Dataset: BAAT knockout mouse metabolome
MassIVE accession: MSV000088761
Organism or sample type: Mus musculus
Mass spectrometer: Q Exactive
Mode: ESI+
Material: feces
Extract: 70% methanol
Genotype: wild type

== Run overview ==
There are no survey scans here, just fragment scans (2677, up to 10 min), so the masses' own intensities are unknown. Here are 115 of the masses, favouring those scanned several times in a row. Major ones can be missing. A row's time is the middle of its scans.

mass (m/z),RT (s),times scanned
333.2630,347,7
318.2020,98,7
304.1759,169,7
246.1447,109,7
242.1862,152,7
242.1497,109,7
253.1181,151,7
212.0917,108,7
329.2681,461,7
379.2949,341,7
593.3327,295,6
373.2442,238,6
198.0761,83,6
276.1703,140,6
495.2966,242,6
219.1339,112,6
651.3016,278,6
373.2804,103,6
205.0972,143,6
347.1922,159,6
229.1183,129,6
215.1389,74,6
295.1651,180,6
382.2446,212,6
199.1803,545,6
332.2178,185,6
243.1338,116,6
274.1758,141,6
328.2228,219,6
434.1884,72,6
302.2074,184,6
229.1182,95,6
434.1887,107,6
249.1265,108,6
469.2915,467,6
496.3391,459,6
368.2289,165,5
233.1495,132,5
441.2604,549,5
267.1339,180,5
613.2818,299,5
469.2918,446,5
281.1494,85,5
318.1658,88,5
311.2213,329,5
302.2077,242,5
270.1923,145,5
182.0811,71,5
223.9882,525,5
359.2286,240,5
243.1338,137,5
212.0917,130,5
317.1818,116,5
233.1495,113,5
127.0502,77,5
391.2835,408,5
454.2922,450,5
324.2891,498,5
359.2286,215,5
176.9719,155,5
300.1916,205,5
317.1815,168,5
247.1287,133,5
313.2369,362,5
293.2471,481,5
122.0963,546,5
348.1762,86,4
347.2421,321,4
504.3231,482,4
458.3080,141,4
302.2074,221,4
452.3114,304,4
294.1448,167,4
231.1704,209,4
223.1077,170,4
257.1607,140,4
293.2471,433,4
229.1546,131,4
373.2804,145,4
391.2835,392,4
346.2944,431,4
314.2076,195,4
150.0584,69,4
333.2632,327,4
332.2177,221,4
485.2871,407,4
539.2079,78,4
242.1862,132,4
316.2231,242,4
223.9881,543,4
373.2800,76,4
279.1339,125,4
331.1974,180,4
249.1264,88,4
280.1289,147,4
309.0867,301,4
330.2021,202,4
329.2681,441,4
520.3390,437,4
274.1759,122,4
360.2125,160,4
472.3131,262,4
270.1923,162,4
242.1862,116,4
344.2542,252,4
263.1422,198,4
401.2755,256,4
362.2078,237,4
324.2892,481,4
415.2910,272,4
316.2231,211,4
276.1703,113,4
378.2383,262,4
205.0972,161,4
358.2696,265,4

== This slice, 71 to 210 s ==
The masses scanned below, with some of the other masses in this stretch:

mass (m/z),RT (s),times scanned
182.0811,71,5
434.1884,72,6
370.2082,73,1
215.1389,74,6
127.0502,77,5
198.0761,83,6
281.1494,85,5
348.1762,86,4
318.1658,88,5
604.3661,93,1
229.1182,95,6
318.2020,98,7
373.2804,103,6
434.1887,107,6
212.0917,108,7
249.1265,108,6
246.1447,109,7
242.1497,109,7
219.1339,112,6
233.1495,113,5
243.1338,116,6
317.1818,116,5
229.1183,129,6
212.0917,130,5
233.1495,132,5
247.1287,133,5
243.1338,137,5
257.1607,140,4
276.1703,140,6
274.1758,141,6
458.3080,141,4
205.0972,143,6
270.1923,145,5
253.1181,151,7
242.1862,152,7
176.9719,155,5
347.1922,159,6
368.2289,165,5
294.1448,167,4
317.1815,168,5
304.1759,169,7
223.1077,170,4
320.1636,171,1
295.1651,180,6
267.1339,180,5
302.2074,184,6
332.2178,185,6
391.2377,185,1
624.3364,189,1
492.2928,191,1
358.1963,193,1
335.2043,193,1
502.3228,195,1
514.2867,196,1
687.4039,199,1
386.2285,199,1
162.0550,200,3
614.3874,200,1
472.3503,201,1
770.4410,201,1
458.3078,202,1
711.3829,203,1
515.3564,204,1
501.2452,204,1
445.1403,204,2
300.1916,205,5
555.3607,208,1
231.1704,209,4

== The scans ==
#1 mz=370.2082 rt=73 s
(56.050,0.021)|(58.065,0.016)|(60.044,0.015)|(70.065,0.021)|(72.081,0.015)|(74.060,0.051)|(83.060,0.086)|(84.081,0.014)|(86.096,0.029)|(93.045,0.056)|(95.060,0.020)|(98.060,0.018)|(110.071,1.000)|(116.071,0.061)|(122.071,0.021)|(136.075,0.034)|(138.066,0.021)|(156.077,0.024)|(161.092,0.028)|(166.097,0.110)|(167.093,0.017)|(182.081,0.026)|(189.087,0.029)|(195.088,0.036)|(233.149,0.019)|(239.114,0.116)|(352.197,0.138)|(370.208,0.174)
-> Tentatively CC(C)CC(N)C(=O)NC(C(=O)NC(Cc1cnc[nH]1)C(=O)O)C(C)O or a related isomer (C16H27N5O5, [M+H]+). Confidence 0.51. Likely class: Polypeptides.
Annotated peaks:
  74.060 = C3H8NO+
  83.060 = C4H7N2+
  93.045 = C5H5N2+
  110.071 = C5H8N3+
  116.071 = C5H10NO2+
  166.097 = C8H12N3O+
  239.114 = C10H15N4O3+
  352.197 = C16H26N5O4+ (H2O lost)
  370.208 = precursor

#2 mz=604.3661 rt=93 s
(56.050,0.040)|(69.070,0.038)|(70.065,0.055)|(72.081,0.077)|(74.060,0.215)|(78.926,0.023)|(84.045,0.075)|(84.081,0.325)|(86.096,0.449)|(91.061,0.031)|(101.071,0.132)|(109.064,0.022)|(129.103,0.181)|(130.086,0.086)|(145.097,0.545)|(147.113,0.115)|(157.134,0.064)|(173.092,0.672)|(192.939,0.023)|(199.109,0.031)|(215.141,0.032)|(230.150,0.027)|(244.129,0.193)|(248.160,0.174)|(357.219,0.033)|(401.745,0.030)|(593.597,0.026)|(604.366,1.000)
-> Best ion formula, uncertain: C26H50N7O9+. Confidence 0.59.
Annotated peaks:
  56.050 = C3H6N+
  69.070 = C5H9+
  70.065 = C4H8N+
  72.081 = C4H10N+
  74.060 = C3H8NO+
  84.045 = C4H6NO+
  84.081 = C5H10N+
  86.096 = C5H12N+
  101.071 = C4H9N2O+
  129.103 = C6H13N2O+
  130.086 = C6H12NO2+
  145.097 = C6H13N2O2+
  147.113 = C6H15N2O2+
  157.134 = C8H17N2O+
  173.092 = C7H13N2O3+
  230.150 = C10H20N3O3+
  244.129 = C10H18N3O4+
  248.160 = C10H22N3O4+
  604.366 = precursor

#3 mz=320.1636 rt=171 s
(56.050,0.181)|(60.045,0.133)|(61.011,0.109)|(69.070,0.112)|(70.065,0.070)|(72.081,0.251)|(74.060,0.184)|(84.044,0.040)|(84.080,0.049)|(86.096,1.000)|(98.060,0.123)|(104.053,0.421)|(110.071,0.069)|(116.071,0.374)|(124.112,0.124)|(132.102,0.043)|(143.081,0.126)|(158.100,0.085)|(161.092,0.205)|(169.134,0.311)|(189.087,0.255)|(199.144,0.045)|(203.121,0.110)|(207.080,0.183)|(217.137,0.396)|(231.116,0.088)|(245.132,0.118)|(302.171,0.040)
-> Ion C13H26N3O4S+, likely [M+H]+ of C13H25N3O4S; structure open. Confidence 0.98. Likely class: Carboxylic acids and derivatives.
Annotated peaks:
  56.050 = C3H6N+
  60.045 = C2H6NO+
  61.011 = C2H5S+
  69.070 = C5H9+
  70.065 = C4H8N+
  72.081 = C4H10N+
  74.060 = C3H8NO+
  84.044 = C4H6NO+
  84.080 = C5H10N+
  86.096 = C5H12N+
  98.060 = C5H8NO+
  104.053 = C4H10NS+
  110.071 = C5H8N3+
  116.071 = C5H10NO2+
  124.112 = C8H14N+
  132.102 = C6H14NO2+
  143.081 = C6H11N2O2+
  158.100 = C8H16NS+
  161.092 = C6H13N2O3+
  169.134 = C9H17N2O+
  189.087 = C7H13N2O4+
  199.144 = C10H19N2O2+
  203.121 = C9H19N2OS+
  207.080 = C7H15N2O3S+
  217.137 = C10H21N2OS+
  231.116 = C10H19N2O2S+ (C3H7NO2 lost)
  245.132 = C11H21N2O2S+ (C2H5NO2 lost)

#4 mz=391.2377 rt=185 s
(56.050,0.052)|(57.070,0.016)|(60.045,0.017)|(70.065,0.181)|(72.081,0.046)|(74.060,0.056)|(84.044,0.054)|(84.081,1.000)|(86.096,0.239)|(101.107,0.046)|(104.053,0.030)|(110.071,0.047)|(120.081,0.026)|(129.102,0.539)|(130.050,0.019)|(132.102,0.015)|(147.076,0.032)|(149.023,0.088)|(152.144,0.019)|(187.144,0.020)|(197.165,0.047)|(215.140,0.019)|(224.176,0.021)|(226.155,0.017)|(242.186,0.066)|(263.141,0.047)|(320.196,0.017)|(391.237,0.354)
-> Ion C17H35N4O4S+, likely [M+H]+ of C17H34N4O4S; structure open. Confidence 0.90. Likely class: Polypeptides.
Annotated peaks:
  56.050 = C3H6N+
  70.065 = C4H8N+
  72.081 = C4H10N+
  74.060 = C3H8NO+
  84.044 = C4H6NO+
  84.081 = C5H10N+
  86.096 = C5H12N+
  101.107 = C5H13N2+
  110.071 = C5H8N3+
  129.102 = C6H13N2O+
  149.023 = C8H5O3+
  197.165 = C11H21N2O+
  242.186 = C12H24N3O2+
  263.141 = C11H23N2O3S+
  391.237 = precursor

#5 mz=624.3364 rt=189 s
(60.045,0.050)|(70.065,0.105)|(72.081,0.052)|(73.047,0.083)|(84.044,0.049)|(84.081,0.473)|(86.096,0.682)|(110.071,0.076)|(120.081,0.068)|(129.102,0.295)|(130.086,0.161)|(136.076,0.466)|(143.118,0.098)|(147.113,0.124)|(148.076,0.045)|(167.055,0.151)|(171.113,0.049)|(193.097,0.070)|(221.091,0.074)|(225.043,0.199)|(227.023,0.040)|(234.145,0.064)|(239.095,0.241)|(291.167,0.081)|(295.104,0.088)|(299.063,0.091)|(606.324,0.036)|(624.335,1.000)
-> Fragments with one fitting formula: 171.113 C8H15N2O2+, 147.113 C6H15N2O2+, 143.118 C7H15N2O+, 136.076 C8H10NO+, 130.086 C6H12NO2+, 129.102 C6H13N2O+, 120.081 C8H10N+, 110.071 C5H8N3+, 86.096 C5H12N+, 84.081 C5H10N+, 84.044 C4H6NO+, 72.081 C4H10N+, 70.065 C4H8N+, 60.045 C2H6NO+. Commonly read as 136.076 (tyrosine immonium), 86.096 (leucine or isoleucine immonium), 84.081 (lysine or pipecolate immonium), though other structures fit. Formula: undetermined. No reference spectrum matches.

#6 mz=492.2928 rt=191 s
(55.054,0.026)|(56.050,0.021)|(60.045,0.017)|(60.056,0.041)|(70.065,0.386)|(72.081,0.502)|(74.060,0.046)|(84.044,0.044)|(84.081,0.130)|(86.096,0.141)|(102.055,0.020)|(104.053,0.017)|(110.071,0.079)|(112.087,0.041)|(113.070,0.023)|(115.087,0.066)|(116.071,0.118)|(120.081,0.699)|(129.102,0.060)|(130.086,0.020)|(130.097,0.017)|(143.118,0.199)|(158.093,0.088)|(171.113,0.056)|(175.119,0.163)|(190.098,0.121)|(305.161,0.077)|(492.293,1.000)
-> Ion C23H38N7O5+, likely [M+H]+ of C23H37N7O5; structure open. Confidence 0.98. Likely class: Polypeptides.
Structure candidates for C23H37N7O5 [M+H]+, most likely first:
  CC(N)C(=O)NC(C(=O)NC(Cc1ccccc1)C(=O)NC(CCCNC(=N)N)C(=O)O)C(C)C (in silico) (10%)
  other (90%)
Annotated peaks:
  70.065 = C4H8N+
  72.081 = C4H10N+
  74.060 = C3H8NO+
  84.044 = C4H6NO+
  84.081 = C5H10N+
  86.096 = C5H12N+
  110.071 = C5H8N3+
  112.087 = C5H10N3+
  115.087 = C5H11N2O+
  116.071 = C5H10NO2+
  120.081 = C8H10N+
  129.102 = C6H13N2O+
  143.118 = C7H15N2O+
  158.093 = C6H12N3O2+
  171.113 = C8H15N2O2+
  175.119 = C6H15N4O2+
  190.098 = C10H12N3O+
  305.161 = C15H21N4O3+
  492.293 = precursor

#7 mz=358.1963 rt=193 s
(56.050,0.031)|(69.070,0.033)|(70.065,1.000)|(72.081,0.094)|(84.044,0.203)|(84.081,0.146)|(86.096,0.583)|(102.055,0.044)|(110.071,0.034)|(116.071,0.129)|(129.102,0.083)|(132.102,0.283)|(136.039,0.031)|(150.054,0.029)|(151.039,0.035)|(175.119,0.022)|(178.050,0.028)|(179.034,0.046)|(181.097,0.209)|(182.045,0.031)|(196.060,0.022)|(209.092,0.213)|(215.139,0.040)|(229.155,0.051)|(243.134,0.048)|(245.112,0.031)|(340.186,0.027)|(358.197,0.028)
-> Ion C16H28N3O6+, likely [M+H]+ of C16H27N3O6; structure open. Confidence 0.99.
Structure candidates for C16H27N3O6 [M+H]+, most likely first:
  Glu-Pro-Ile, CCC(C)C(NC(=O)C1CCCN1C(=O)C(N)CCC(=O)O)C(=O)O (15%)
  Glu-Pro-Leu, CC(C)CC(NC(=O)C1CCCN1C(=O)C(N)CCC(=O)O)C(=O)O (8%)
  Glu-Ile-Pro, CCC(C)C(NC(=O)C(N)CCC(=O)O)C(=O)N1CCCC1C(=O)O (6%)
  other (71%)
Annotated peaks:
  70.065 = C4H8N+
  72.081 = C4H10N+
  84.044 = C4H6NO+
  84.081 = C5H10N+
  86.096 = C5H12N+
  102.055 = C4H8NO2+
  116.071 = C5H10NO2+
  129.102 = C6H13N2O+
  132.102 = C6H14NO2+
  179.034 = C9H7O4+
  181.097 = C9H13N2O2+
  209.092 = C10H13N2O3+
  215.139 = C10H19N2O3+
  229.155 = C11H21N2O3+
  243.134 = C11H19N2O4+
  358.197 = precursor

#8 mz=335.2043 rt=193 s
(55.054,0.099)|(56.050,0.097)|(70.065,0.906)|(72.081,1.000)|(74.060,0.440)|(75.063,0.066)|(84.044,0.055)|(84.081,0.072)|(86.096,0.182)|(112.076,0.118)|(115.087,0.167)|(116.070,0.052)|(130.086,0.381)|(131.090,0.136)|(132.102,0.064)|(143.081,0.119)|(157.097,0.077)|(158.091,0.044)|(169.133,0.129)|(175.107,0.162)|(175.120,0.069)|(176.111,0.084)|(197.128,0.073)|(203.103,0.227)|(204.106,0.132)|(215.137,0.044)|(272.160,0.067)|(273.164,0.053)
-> Fragments with one fitting formula: 169.133 C9H17N2O+, 157.097 C7H13N2O2+, 143.081 C6H11N2O2+, 132.102 C6H14NO2+, 130.086 C6H12NO2+, 116.070 C5H10NO2+, 115.087 C5H11N2O+, 112.076 C6H10NO+, 86.096 C5H12N+, 84.081 C5H10N+, 84.044 C4H6NO+, 74.060 C3H8NO+, 72.081 C4H10N+, 70.065 C4H8N+, 56.050 C3H6N+, 55.054 C4H7+. Commonly read as 86.096 (leucine or isoleucine immonium), 70.065 (proline immonium), though other structures fit. Formula: undetermined. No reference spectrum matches.

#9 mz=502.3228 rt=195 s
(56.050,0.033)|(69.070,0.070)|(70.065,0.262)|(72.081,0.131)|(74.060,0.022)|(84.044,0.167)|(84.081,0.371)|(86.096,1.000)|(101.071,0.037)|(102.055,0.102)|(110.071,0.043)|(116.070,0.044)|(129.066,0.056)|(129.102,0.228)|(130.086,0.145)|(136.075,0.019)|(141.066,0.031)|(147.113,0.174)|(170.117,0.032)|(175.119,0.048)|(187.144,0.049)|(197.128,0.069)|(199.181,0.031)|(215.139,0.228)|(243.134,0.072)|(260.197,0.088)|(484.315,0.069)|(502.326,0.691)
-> Ion C23H44N5O7+, likely [M+H]+ of C23H43N5O7; structure open. Confidence 0.98. Likely class: Polypeptides.
Annotated peaks:
  69.070 = C5H9+
  70.065 = C4H8N+
  72.081 = C4H10N+
  84.044 = C4H6NO+
  84.081 = C5H10N+
  86.096 = C5H12N+
  102.055 = C4H8NO2+
  110.071 = C5H8N3+
  116.070 = C5H10NO2+
  129.066 = C5H9N2O2+
  129.102 = C6H13N2O+
  130.086 = C6H12NO2+
  147.113 = C6H15N2O2+
  175.119 = C6H15N4O2+
  187.144 = C9H19N2O2+
  197.128 = C10H17N2O2+
  215.139 = C10H19N2O3+
  243.134 = C11H19N2O4+
  260.197 = C12H26N3O3+
  502.326 = precursor

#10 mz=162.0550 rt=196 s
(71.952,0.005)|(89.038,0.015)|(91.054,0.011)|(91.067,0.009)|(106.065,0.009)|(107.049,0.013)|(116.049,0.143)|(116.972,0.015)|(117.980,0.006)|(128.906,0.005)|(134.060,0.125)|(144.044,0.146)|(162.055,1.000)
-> Ion C9H8NO2+, likely [M+H]+ of C9H7NO2; structure open. Confidence 0.96. Likely class: Quinolines and derivatives.
Structure candidates for C9H7NO2 [M+H]+, most likely first:
  Quinoline-4,8-diol, Oc1ccnc2c(O)cccc12 (6%)
  quinoline-2,6-diol, Oc1ccc2nc(O)ccc2c1 (5%)
  1,5-isoquinolinediol, O=c1[nH]ccc2c(O)cccc12 (4%)
  4,6-Dihydroxyquinoline, O=c1cc[nH]c2ccc(O)cc12 (4%)
  other (81%)
Annotated peaks:
  89.038 = C7H5+ (C2H3NO2 lost)
  91.054 = C7H7+ (C2HNO2 lost)
  106.065 = C7H8N+ (C2O2 lost)
  107.049 = C7H7O+ (C2HNO lost)
  116.049 = C8H6N+ (CH2O2 lost)
  134.060 = C8H8NO+ (CO lost)
  144.044 = C9H6NO+ (H2O lost)
  162.055 = precursor

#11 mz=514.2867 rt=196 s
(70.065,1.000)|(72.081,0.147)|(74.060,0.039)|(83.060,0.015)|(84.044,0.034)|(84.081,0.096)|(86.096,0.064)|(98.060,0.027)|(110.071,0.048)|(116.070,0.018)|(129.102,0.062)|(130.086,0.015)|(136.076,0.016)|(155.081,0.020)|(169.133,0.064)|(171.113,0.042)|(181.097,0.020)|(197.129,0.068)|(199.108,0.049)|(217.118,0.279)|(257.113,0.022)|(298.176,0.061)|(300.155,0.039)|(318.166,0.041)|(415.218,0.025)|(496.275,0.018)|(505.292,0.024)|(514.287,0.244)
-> Ion C23H40N5O8+, likely [M+H]+ of C23H39N5O8; structure open. Confidence 0.99. Likely class: Peptidomimetics.
Structure candidates for C23H39N5O8 [M+H]+, most likely first:
  CC(C)C(N)C(=O)N1CCCC1C(=O)NC(C(=O)N1CCCC1C(=O)NC(C(=O)O)C(C)O)C(C)O (in silico) (19%)
  other (81%)
Annotated peaks:
  70.065 = C4H8N+
  72.081 = C4H10N+
  84.081 = C5H10N+
  86.096 = C5H12N+
  110.071 = C5H8N3+
  129.102 = C6H13N2O+
  169.133 = C9H17N2O+
  171.113 = C8H15N2O2+
  197.129 = C10H17N2O2+
  199.108 = C9H15N2O3+
  217.118 = C9H17N2O4+
  298.176 = C14H24N3O4+
  318.166 = C13H24N3O6+
  514.287 = precursor

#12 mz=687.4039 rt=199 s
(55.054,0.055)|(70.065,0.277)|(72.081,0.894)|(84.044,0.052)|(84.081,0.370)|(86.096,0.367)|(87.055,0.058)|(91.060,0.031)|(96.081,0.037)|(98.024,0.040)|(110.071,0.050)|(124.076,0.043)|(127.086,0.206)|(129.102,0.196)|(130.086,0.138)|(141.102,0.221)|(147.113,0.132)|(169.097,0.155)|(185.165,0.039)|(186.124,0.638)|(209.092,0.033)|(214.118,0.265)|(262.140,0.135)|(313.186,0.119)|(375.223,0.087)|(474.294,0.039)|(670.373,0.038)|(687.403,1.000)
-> Ion C30H55N8O10+, likely [M+H]+ of C30H54N8O10; structure open. Confidence 0.98. Likely class: Peptidomimetics.
Annotated peaks:
  55.054 = C4H7+
  70.065 = C4H8N+
  72.081 = C4H10N+
  84.044 = C4H6NO+
  84.081 = C5H10N+
  86.096 = C5H12N+
  87.055 = C3H7N2O+
  96.081 = C6H10N+
  98.024 = C4H4NO2+
  110.071 = C5H8N3+
  124.076 = C7H10NO+
  127.086 = C6H11N2O+
  129.102 = C6H13N2O+
  130.086 = C6H12NO2+
  141.102 = C7H13N2O+
  147.113 = C6H15N2O2+
  169.097 = C8H13N2O2+
  185.165 = C10H21N2O+
  186.124 = C8H16N3O2+
  214.118 = C9H16N3O3+
  262.140 = C10H20N3O5+
  375.223 = C16H31N4O6+
  687.403 = precursor

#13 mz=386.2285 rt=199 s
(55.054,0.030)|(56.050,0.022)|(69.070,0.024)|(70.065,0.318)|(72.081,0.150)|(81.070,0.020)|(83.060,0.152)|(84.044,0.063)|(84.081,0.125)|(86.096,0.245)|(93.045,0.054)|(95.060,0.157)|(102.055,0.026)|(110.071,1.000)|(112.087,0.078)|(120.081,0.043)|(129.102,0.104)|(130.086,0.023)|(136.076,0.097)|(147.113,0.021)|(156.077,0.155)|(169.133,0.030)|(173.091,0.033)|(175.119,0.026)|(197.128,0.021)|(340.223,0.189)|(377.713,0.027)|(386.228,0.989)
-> Best ion formula, uncertain: C18H32N3O6+. Confidence 0.89. Likely class: Carboxylic acids and derivatives.
Annotated peaks:
  70.065 = C4H8N+
  72.081 = C4H10N+
  83.060 = C4H7N2+
  84.044 = C4H6NO+
  84.081 = C5H10N+
  86.096 = C5H12N+
  93.045 = C5H5N2+
  95.060 = C5H7N2+
  110.071 = C5H8N3+
  112.087 = C5H10N3+
  120.081 = C8H10N+
  129.102 = C6H13N2O+
  136.076 = C8H10NO+
  156.077 = C6H10N3O2+
  340.223 = C17H30N3O4+ (CH2O2 lost)
  386.228 = precursor

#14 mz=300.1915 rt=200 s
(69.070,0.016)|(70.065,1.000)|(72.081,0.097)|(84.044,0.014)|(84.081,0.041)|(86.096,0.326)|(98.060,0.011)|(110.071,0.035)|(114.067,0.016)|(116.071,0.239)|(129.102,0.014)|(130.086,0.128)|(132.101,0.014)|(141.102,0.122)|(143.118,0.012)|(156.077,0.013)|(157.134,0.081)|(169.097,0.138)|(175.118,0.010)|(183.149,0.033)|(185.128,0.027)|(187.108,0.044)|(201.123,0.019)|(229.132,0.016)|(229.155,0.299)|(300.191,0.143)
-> Level 3: related to the [M+H]+ ion of diprotin A, CCC(C)C(N)C(=O)N1CCCC1C(=O)NC(C(=O)O)C(C)CC, with -C3H6 (-42.0470 Da). Likely C14H25N3O4, observed as [M+H]+. The link is tentative.
Annotated peaks:
  70.065 = C4H8N+
  72.081 = C4H10N+
  84.044 = C4H6NO+
  84.081 = C5H10N+
  86.096 = C5H12N+
  98.060 = C5H8NO+
  116.071 = C5H10NO2+
  129.102 = C6H13N2O+
  132.101 = C6H14NO2+
  141.102 = C7H13N2O+
  169.097 = C8H13N2O2+
  183.149 = C10H19N2O+
  187.108 = C8H15N2O3+
  229.155 = C11H21N2O3+ (C3H5NO lost)
  300.191 = precursor

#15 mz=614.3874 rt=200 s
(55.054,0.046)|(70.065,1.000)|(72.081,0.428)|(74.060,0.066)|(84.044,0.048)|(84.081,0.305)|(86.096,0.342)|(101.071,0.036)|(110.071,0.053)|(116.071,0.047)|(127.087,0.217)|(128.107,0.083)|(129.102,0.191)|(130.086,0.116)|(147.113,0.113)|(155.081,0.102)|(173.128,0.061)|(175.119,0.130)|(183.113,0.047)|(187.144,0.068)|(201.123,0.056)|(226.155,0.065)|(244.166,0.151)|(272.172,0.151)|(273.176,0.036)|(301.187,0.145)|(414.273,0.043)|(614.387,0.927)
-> Ion C28H52N7O8+, likely [M+H]+ of C28H51N7O8; structure open. Confidence 0.97. Likely class: Polypeptides.
Structure candidates for C28H51N7O8 [M+H]+, most likely first:
  CC(C)CC(NC(=O)C(NC(=O)C(N)C(C)C)C(C)O)C(=O)NCC(=O)N1CCCC1C(=O)NC(CCCCN)C(=O)O (in silico) (14%)
  other (86%)
Annotated peaks:
  55.054 = C4H7+
  70.065 = C4H8N+
  72.081 = C4H10N+
  74.060 = C3H8NO+
  84.044 = C4H6NO+
  84.081 = C5H10N+
  86.096 = C5H12N+
  110.071 = C5H8N3+
  116.071 = C5H10NO2+
  127.087 = C6H11N2O+
  128.107 = C7H14NO+
  129.102 = C6H13N2O+
  130.086 = C6H12NO2+
  147.113 = C6H15N2O2+
  155.081 = C7H11N2O2+
  173.128 = C8H17N2O2+
  175.119 = C6H15N4O2+
  183.113 = C9H15N2O2+
  187.144 = C9H19N2O2+
  201.123 = C9H17N2O3+
  226.155 = C11H20N3O2+
  244.166 = C11H22N3O3+
  272.172 = C11H22N5O3+
  301.187 = C13H25N4O4+
  614.387 = precursor

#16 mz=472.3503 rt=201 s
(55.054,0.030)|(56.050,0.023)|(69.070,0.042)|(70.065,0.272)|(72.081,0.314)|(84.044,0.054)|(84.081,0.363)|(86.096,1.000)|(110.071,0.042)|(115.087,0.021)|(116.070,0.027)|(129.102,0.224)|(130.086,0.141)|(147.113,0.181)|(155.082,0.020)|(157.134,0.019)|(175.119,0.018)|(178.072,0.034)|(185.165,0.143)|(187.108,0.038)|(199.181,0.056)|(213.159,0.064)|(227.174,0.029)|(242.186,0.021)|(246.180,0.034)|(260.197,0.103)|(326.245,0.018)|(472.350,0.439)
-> Ion C23H46N5O5+, likely [M+H]+ of C23H45N5O5; structure open. Confidence 0.91. Likely class: Polypeptides.
Annotated peaks:
  69.070 = C5H9+
  70.065 = C4H8N+
  72.081 = C4H10N+
  84.044 = C4H6NO+
  84.081 = C5H10N+
  86.096 = C5H12N+
  110.071 = C5H8N3+
  129.102 = C6H13N2O+
  130.086 = C6H12NO2+
  147.113 = C6H15N2O2+
  185.165 = C10H21N2O+
  199.181 = C11H23N2O+
  213.159 = C11H21N2O2+
  260.197 = C12H26N3O3+
  472.350 = precursor

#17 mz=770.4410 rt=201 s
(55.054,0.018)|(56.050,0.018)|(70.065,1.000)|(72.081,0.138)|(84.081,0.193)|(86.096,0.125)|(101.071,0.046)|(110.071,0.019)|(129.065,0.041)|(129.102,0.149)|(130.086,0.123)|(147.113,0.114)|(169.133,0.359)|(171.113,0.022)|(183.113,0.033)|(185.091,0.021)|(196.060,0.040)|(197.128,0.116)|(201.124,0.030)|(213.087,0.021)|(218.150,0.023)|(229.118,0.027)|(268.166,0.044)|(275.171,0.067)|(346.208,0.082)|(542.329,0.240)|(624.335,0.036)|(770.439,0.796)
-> Fragments with one fitting formula: 169.133 C9H17N2O+, 147.113 C6H15N2O2+, 130.086 C6H12NO2+, 129.102 C6H13N2O+, 86.096 C5H12N+, 84.081 C5H10N+, 72.081 C4H10N+, 70.065 C4H8N+. Commonly read as 84.081 (lysine or pipecolate immonium), 70.065 (proline immonium), though other structures fit. Formula: undetermined. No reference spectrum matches.

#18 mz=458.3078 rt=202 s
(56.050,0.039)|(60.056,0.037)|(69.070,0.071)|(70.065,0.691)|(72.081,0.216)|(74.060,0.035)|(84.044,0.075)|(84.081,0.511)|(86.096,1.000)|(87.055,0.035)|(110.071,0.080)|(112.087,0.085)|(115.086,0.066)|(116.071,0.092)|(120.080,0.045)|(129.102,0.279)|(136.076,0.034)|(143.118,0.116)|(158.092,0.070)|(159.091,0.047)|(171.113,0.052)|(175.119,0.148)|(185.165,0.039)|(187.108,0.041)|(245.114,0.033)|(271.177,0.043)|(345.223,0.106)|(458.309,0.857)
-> Best ion formula, uncertain: C20H40N7O5+. Confidence 0.72.
Annotated peaks:
  69.070 = C5H9+
  70.065 = C4H8N+
  72.081 = C4H10N+
  84.044 = C4H6NO+
  84.081 = C5H10N+
  86.096 = C5H12N+
  110.071 = C5H8N3+
  112.087 = C5H10N3+
  115.086 = C5H11N2O+
  116.071 = C5H10NO2+
  120.080 = C8H10N+
  129.102 = C6H13N2O+
  143.118 = C7H15N2O+
  158.092 = C6H12N3O2+
  159.091 = C10H11N2+
  171.113 = C8H15N2O2+
  175.119 = C6H15N4O2+
  187.108 = C8H15N2O3+
  271.177 = C12H23N4O3+
  345.223 = C14H29N6O4+
  458.309 = precursor

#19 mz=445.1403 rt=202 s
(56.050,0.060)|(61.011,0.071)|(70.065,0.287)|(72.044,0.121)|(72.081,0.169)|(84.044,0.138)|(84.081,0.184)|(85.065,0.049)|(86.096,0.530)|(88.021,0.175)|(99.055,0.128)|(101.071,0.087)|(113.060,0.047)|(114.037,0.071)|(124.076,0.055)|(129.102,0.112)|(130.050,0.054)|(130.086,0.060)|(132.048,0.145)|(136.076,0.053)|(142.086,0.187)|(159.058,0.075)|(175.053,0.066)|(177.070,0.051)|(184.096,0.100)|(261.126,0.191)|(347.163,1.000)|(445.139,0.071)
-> Ion C15H30N2O9PS+, likely [M+H]+ of C15H29N2O9PS; structure open. Confidence 0.93. Likely class: Carboxylic acids and derivatives.
Annotated peaks:
  56.050 = C3H6N+
  61.011 = C2H5S+
  70.065 = C4H8N+
  72.044 = C3H6NO+
  72.081 = C4H10N+
  84.044 = C4H6NO+
  84.081 = C5H10N+
  85.065 = C5H9O+
  86.096 = C5H12N+
  88.021 = C3H6NS+
  99.055 = C4H7N2O+
  101.071 = C4H9N2O+
  113.060 = C6H9O2+
  114.037 = C5H8NS+
  124.076 = C7H10NO+
  129.102 = C6H13N2O+
  130.050 = C5H8NO3+
  130.086 = C6H12NO2+
  132.048 = C5H10NOS+
  136.076 = C8H10NO+
  142.086 = C7H12NO2+
  159.058 = C6H11N2OS+
  184.096 = C9H14NO3+
  261.126 = C11H21N2O3S+
  347.163 = C15H27N2O5S+ (H3PO4 lost)
  445.139 = precursor

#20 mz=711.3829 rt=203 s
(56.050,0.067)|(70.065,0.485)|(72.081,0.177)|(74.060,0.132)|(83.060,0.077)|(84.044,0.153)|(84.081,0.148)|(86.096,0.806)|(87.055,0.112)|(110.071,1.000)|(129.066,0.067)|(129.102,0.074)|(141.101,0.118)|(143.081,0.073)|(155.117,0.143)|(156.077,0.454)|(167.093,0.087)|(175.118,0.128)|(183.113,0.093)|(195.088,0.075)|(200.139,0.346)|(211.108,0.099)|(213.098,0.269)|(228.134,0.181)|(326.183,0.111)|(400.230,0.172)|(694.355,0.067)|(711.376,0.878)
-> Fragments with one fitting formula: 167.093 C7H11N4O+, 156.077 C6H10N3O2+, 143.081 C6H11N2O2+, 129.102 C6H13N2O+, 129.066 C5H9N2O2+, 110.071 C5H8N3+, 87.055 C3H7N2O+, 86.096 C5H12N+, 84.081 C5H10N+, 84.044 C4H6NO+, 83.060 C4H7N2+, 74.060 C3H8NO+, 72.081 C4H10N+, 70.065 C4H8N+, 56.050 C3H6N+. Commonly read as 110.071 (histidine immonium), 86.096 (leucine or isoleucine immonium), 84.044 (glutamate or glutamine fragment), though other structures fit. Formula candidates: C31H59N4O12S+ 0.13. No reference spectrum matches.

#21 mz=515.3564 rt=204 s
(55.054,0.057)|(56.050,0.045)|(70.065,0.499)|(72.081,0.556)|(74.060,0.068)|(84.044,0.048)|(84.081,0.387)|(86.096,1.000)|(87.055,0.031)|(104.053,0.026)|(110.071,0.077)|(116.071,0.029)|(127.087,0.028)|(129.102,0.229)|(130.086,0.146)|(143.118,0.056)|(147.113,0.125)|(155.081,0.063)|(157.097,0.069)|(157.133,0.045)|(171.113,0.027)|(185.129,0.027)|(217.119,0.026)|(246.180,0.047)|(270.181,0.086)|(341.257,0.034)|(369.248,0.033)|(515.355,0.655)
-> Ion C24H47N6O6+, likely [M+H]+ of C24H46N6O6; structure open. Confidence 0.93. Likely class: Polypeptides.
Structure candidates for C24H46N6O6 [M+H]+, most likely first:
  CC(N)C(=O)NC(C(=O)NC(C(=O)NC(C(=O)NC(CCCCN)C(=O)O)C(C)C)C(C)C)C(C)C (in silico) (18%)
  other (82%)
Annotated peaks:
  55.054 = C4H7+
  56.050 = C3H6N+
  70.065 = C4H8N+
  72.081 = C4H10N+
  74.060 = C3H8NO+
  84.044 = C4H6NO+
  84.081 = C5H10N+
  86.096 = C5H12N+
  110.071 = C5H8N3+
  129.102 = C6H13N2O+
  130.086 = C6H12NO2+
  143.118 = C7H15N2O+
  147.113 = C6H15N2O2+
  155.081 = C7H11N2O2+
  157.097 = C7H13N2O2+
  157.133 = C8H17N2O+
  246.180 = C11H24N3O3+
  270.181 = C13H24N3O3+
  515.355 = precursor

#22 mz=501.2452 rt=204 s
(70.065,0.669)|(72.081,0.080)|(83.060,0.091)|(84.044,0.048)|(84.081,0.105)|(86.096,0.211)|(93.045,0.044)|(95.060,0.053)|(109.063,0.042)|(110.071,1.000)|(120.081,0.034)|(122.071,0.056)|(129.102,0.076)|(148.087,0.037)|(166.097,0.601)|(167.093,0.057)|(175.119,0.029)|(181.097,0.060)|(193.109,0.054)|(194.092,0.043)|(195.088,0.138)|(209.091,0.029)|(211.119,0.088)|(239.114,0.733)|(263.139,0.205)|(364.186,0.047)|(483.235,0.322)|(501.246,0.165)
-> Ion C24H33N6O6+, likely [M+H]+ of C24H32N6O6; structure open. Confidence 0.99. Likely class: Polypeptides.
Structure candidates for C24H32N6O6 [M+H]+, most likely first:
  CC(O)C(NC(=O)C(N)Cc1cnc[nH]1)C(=O)N1CCCC1C(=O)NC(Cc1ccccc1)C(=O)O (in silico) (21%)
  other (79%)
Annotated peaks:
  70.065 = C4H8N+
  72.081 = C4H10N+
  83.060 = C4H7N2+
  84.044 = C4H6NO+
  84.081 = C5H10N+
  86.096 = C5H12N+
  93.045 = C5H5N2+
  95.060 = C5H7N2+
  110.071 = C5H8N3+
  122.071 = C6H8N3+
  129.102 = C6H13N2O+
  166.097 = C8H12N3O+
  167.093 = C7H11N4O+
  181.097 = C9H13N2O2+
  193.109 = C9H13N4O+
  194.092 = C9H12N3O2+
  195.088 = C8H11N4O2+
  211.119 = C9H15N4O2+
  239.114 = C10H15N4O3+
  263.139 = C14H19N2O3+
  364.186 = C18H26N3O5+
  483.235 = C24H31N6O5+ (H2O lost)
  501.246 = precursor

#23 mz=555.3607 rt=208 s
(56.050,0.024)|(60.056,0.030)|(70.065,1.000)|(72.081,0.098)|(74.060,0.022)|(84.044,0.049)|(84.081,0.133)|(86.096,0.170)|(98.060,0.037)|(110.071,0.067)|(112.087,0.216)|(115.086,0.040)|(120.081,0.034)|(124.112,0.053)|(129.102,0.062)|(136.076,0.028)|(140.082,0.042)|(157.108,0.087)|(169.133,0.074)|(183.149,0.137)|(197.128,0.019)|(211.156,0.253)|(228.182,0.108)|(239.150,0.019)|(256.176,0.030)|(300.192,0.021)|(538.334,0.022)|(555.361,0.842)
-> Best ion formula, uncertain: C25H47N8O6+. Confidence 0.87. Likely class: Polypeptides.
Annotated peaks:
  70.065 = C4H8N+
  72.081 = C4H10N+
  84.044 = C4H6NO+
  84.081 = C5H10N+
  86.096 = C5H12N+
  110.071 = C5H8N3+
  112.087 = C5H10N3+
  115.086 = C5H11N2O+
  124.112 = C8H14N+
  129.102 = C6H13N2O+
  140.082 = C6H10N3O+
  157.108 = C6H13N4O+
  169.133 = C9H17N2O+
  183.149 = C10H19N2O+
  211.156 = C10H19N4O+
  228.182 = C10H22N5O+
  555.361 = precursor

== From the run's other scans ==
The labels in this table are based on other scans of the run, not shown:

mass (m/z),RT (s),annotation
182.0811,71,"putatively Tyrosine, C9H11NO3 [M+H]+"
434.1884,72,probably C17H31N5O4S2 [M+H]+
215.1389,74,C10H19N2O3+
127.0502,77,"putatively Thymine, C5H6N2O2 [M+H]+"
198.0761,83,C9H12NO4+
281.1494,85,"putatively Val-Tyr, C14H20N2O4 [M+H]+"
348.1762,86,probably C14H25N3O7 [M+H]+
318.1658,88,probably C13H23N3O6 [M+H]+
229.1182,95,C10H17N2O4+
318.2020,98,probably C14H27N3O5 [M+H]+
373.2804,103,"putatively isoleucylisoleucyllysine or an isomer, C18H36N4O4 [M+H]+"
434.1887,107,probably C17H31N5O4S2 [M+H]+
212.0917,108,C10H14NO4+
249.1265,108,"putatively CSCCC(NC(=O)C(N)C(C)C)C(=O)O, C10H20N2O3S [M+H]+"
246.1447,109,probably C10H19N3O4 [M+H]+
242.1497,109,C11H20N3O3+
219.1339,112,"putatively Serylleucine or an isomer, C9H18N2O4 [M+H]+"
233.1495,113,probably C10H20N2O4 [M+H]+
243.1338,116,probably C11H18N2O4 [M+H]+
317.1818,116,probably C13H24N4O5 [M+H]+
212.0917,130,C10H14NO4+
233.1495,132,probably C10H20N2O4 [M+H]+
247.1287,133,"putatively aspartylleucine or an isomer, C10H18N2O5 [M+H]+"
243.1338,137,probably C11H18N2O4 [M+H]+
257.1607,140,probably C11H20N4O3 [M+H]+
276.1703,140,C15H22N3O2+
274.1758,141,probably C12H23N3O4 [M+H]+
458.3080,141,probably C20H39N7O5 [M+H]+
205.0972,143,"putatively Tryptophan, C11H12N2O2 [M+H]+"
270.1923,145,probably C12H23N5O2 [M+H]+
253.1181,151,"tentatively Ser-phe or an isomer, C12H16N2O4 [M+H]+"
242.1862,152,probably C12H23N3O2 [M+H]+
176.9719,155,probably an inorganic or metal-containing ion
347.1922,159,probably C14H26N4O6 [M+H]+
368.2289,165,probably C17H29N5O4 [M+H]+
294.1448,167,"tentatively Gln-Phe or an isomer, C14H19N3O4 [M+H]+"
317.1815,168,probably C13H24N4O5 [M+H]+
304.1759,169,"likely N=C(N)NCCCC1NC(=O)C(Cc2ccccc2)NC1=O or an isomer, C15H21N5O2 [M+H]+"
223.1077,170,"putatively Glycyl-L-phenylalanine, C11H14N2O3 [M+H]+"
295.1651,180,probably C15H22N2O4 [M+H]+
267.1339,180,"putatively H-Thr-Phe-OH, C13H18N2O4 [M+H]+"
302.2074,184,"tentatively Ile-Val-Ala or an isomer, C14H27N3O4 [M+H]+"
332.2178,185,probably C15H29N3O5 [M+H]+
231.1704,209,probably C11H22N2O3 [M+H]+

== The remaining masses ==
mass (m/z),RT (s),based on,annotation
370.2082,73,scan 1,"tentatively CC(C)CC(N)C(=O)NC(C(=O)NC(Cc1cnc[nH]1)C(=O)O)C(C)O or an isomer, C16H27N5O5 [M+H]+"
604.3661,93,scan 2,tentatively C26H50N7O9+
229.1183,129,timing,probably [M+H-H2O]+ of the molecule that gives 247.1287 (putatively aspartylleucine or an isomer)
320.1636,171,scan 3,probably C13H25N3O4S [M+H]+
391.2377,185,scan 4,probably C17H34N4O4S [M+H]+
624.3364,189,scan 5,unlabelled
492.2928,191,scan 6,probably C23H37N7O5 [M+H]+
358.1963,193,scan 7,probably C16H27N3O6 [M+H]+
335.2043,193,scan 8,unlabelled
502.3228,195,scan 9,probably C23H43N5O7 [M+H]+
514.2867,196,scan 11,probably C23H39N5O8 [M+H]+
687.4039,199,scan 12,probably C30H54N8O10 [M+H]+
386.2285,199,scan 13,tentatively C18H32N3O6+
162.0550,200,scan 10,probably C9H7NO2 [M+H]+
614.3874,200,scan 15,probably C28H51N7O8 [M+H]+
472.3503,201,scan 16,probably C23H45N5O5 [M+H]+
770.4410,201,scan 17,unlabelled
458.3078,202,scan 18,tentatively C20H40N7O5+
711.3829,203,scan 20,unlabelled
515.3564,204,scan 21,probably C24H46N6O6 [M+H]+
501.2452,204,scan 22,probably C24H32N6O6 [M+H]+
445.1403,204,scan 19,probably C15H29N2O9PS [M+H]+
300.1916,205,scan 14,probably C14H25N3O4 [M+H]+
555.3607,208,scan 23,tentatively C25H47N8O6+

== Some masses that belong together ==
- At 133 s, 2 masses probably come from one molecule, putatively aspartylleucine or an isomer (C10H18N2O5): 247.1287 [M+H]+ and 229.1183 [M+H-H2O]+.